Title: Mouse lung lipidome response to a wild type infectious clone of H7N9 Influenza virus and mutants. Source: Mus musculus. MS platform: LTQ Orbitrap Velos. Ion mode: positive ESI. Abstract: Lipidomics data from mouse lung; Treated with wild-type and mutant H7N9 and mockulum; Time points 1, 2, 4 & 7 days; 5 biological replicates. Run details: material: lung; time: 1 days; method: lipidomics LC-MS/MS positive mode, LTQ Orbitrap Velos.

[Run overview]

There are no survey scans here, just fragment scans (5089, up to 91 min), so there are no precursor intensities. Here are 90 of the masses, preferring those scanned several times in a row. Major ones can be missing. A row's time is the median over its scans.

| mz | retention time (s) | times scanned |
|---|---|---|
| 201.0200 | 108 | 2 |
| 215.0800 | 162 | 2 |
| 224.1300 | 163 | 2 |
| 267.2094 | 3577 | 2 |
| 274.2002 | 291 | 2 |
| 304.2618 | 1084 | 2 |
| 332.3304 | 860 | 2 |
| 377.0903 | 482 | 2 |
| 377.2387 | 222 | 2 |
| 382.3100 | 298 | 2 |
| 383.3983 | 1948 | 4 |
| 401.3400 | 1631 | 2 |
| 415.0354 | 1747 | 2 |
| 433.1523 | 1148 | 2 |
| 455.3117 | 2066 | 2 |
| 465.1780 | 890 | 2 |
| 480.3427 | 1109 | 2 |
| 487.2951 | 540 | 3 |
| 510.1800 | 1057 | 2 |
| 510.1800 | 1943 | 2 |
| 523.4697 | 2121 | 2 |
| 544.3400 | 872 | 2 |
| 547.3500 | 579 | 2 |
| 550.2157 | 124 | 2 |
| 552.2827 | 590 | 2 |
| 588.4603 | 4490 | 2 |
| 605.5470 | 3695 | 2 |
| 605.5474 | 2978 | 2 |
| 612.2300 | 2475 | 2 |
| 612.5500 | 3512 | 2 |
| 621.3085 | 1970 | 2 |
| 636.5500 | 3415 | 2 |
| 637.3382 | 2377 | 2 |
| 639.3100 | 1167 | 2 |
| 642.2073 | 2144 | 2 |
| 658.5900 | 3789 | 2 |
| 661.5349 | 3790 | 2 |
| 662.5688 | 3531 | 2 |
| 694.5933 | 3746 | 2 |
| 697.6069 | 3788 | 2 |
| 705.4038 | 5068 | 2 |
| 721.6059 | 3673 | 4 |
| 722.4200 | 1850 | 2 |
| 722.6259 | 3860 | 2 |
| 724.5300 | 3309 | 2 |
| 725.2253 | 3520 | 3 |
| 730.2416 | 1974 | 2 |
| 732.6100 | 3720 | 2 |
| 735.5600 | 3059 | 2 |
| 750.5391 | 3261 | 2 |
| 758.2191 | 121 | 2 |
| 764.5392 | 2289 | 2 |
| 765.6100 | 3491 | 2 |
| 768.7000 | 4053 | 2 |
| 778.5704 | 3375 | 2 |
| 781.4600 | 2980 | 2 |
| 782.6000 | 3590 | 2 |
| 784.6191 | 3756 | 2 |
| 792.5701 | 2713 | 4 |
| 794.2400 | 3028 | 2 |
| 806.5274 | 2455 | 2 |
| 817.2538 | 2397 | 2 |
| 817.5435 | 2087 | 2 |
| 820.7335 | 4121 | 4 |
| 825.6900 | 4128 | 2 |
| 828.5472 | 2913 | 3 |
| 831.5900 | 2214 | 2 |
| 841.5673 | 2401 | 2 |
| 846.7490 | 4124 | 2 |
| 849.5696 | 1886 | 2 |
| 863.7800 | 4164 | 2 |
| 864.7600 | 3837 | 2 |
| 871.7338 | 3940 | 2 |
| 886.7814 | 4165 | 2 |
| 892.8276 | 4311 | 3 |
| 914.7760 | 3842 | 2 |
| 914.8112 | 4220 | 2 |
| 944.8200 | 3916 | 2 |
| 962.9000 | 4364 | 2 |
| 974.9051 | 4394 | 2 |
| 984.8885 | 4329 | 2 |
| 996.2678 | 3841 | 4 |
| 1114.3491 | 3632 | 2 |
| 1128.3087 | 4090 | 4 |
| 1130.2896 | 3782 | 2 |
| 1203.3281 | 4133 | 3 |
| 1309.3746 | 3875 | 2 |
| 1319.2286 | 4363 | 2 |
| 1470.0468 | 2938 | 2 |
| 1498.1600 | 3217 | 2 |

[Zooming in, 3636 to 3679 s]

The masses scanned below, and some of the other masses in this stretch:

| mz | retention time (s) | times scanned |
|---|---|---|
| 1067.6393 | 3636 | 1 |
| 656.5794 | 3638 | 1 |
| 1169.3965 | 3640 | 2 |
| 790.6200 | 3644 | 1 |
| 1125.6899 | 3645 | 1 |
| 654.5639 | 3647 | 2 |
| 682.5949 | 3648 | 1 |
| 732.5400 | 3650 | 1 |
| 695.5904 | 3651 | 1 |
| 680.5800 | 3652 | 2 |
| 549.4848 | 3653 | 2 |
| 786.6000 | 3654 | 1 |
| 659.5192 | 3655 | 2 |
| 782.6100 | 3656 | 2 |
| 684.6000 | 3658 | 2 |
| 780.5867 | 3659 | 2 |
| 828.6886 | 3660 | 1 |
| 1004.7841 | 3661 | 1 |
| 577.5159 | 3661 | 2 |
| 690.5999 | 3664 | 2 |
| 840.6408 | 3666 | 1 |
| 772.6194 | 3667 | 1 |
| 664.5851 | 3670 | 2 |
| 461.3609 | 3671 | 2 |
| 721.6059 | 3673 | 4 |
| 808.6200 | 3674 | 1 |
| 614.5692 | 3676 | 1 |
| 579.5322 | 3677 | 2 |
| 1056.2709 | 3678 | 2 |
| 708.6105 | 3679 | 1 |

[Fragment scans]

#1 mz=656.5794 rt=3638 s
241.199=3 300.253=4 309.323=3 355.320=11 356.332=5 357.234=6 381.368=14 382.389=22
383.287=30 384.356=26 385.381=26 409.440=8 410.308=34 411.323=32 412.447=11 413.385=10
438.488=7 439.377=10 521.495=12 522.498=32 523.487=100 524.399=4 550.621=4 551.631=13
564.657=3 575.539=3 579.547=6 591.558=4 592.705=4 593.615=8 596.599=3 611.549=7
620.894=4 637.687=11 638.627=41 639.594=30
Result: Tentative composition C39H78NO6+.

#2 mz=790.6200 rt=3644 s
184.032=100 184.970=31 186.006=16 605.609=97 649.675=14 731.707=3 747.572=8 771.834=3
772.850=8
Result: Tentative composition C44H87NO8P+. What was isolated is the M+2 isotope of that ion.

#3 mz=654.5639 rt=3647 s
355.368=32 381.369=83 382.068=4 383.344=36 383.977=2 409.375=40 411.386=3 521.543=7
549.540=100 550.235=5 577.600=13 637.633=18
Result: Composition C39H76NO6+; not identified further. A better scan would help confirm this. Much of the strong signal is not assigned to this ion.

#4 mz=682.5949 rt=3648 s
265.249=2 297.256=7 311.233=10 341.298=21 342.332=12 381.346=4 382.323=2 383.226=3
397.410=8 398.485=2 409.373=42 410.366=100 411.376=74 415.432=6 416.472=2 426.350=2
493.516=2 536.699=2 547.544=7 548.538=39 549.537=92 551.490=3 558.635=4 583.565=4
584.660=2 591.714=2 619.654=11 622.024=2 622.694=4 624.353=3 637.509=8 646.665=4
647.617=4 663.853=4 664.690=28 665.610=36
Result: Tentative composition C41H80NO6+.

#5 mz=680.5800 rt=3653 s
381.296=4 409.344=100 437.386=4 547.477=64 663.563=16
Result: Composition C41H78NO6+; not identified further. A better scan would help confirm this.

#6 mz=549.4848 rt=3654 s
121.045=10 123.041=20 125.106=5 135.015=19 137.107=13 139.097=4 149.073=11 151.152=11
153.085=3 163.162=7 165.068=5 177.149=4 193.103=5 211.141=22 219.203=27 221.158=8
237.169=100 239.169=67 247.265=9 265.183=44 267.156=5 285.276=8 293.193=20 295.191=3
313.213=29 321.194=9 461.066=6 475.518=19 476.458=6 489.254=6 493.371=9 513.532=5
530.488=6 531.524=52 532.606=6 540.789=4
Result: Composition C35H65O4+; not identified further. A better scan would help confirm this.

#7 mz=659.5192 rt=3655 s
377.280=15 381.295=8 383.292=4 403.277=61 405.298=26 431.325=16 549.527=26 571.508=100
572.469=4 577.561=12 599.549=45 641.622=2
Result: Composition C39H72NaO6+; not identified further. A better scan would help confirm this.

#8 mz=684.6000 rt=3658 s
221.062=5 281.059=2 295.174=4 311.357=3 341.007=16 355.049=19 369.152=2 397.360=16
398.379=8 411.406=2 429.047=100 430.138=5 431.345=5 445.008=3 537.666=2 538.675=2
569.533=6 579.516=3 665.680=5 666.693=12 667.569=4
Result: Reads as siloxane background ion. A better scan would help confirm this. Estimated probability 0.93.

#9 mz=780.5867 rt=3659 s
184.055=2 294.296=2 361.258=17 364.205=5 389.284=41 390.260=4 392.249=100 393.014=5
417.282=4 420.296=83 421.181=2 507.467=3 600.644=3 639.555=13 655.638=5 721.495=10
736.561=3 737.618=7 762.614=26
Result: Composition C45H83NO7P+; not identified further. A better scan would help confirm this. Estimated probability 0.97.
Assigned peaks:
  m/z 389.284 C28H37O+

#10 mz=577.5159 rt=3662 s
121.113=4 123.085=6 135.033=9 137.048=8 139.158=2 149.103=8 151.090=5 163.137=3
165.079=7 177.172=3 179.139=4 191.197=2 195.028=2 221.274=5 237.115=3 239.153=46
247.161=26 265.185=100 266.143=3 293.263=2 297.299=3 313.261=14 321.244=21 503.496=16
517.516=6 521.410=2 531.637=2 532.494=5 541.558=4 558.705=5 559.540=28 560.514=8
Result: Composition C37H69O4+; not identified further. A better scan would help confirm this.

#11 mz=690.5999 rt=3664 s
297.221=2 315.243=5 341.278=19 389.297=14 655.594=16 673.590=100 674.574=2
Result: Tentative composition C43H80NO5+. Much of the strong signal is not assigned to this ion.

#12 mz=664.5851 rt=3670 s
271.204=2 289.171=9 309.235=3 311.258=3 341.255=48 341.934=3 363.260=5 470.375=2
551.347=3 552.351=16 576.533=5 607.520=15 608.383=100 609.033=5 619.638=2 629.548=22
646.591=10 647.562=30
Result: Tentative composition C41H78NO5+. Much of the strong signal is not assigned to this ion.

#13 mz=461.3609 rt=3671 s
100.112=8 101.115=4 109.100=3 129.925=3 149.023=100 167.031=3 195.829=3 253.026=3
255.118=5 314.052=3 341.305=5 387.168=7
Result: C29H49O4+; most likely C29H48O4 as [M+H]+. No structure assigned. Estimated probability 0.91. Likely class: Benzene and substituted derivatives.
Assigned peaks:
  m/z 341.305 C21H41O3+
  m/z 149.023 C8H5O3+
Chance of each structure for C29H48O4 [M+H]+:
  0.16 1-O-decyl 2-O-undecyl benzene-1,2-dicarboxylate, CCCCCCCCCCCOC(=O)c1ccccc1C(=O)OCCCCCCCCCC
  0.10 2-henicosoxycarbonylbenzoic acid, CCCCCCCCCCCCCCCCCCCCCOC(=O)c1ccccc1C(=O)O
  0.03 2-O-heptan-2-yl 1-O-tetradecyl benzene-1,2-dicarboxylate, CCCCCCCCCCCCCCOC(=O)c1ccccc1C(=O)OC(C)CCCCC
  0.71 not listed

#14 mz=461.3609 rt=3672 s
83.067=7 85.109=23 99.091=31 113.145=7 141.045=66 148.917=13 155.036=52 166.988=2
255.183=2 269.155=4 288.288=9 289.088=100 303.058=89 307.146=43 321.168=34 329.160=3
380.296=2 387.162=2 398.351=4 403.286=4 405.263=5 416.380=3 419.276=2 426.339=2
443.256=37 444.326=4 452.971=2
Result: Composition C29H49O4+; not identified further. A better scan would help confirm this. Much of the strong signal is not assigned to this ion.

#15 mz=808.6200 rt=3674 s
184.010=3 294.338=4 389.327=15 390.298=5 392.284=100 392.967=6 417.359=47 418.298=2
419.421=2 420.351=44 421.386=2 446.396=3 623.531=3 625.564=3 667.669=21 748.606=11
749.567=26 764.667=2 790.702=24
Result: Tentative composition C47H87NO7P+. A better scan would help confirm this. Estimated probability 0.50.
Assigned peaks:
  m/z 749.567 C44H80NO6P+•
  m/z 417.359 C27H47NO2+•
  m/z 390.298 C24H40NO3+

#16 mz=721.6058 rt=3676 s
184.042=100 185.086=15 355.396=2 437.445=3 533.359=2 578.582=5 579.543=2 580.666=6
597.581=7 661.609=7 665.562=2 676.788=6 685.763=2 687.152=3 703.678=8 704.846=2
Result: Tentative composition C43H81N2O6+. Another ion of the same compound would help confirm this.

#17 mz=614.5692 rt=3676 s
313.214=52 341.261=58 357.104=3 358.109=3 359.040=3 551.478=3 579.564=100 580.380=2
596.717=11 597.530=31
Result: Composition C37H76NO5+; not identified further. Much of the strong signal is not assigned to this ion.

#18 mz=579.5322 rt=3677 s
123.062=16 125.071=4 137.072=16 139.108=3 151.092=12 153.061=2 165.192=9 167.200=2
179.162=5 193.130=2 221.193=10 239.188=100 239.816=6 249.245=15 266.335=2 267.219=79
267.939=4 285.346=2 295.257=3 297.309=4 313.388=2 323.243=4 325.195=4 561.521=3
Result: Composition C37H71O4+; not identified further. A better scan would help confirm this.

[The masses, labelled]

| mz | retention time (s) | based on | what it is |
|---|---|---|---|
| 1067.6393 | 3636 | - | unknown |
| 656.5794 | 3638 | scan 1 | tentatively C39H78NO6+ |
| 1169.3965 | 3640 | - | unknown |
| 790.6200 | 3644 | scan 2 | perhaps an isotope peak of C44H87NO8P+ |
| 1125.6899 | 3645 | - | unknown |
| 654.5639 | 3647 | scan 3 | probably C39H76NO6+ (the spectrum may be mixed) |
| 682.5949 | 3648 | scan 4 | tentatively C41H80NO6+ |
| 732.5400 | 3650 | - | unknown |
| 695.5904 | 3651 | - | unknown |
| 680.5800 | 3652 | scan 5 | probably C41H78NO6+ |
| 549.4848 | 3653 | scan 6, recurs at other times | probably C35H65O4+ (perhaps background, or a peak's tail) |
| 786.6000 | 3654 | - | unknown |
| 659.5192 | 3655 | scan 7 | probably C39H72NaO6+ |
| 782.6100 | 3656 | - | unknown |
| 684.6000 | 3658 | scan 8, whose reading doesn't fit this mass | unknown |
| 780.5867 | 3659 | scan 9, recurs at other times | probably C45H83NO7P+ (perhaps background, or a peak's tail) |
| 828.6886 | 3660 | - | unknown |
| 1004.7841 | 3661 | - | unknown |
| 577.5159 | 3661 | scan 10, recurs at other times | probably C37H69O4+ (perhaps background, or a peak's tail) |
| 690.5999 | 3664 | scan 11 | tentatively C43H80NO5+ (the spectrum may be mixed) |
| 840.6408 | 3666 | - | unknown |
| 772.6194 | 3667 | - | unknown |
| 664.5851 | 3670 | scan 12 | tentatively C41H78NO5+ (the spectrum may be mixed) |
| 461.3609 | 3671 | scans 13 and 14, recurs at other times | probably C29H48O4 [M+H]+ (perhaps background, or a peak's tail) |
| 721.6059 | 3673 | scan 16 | tentatively C43H81N2O6+ |
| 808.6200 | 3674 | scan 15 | tentatively C47H87NO7P+ |
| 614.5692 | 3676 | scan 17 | probably C37H76NO5+ (the spectrum may be mixed) |
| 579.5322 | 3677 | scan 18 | probably C37H71O4+ |
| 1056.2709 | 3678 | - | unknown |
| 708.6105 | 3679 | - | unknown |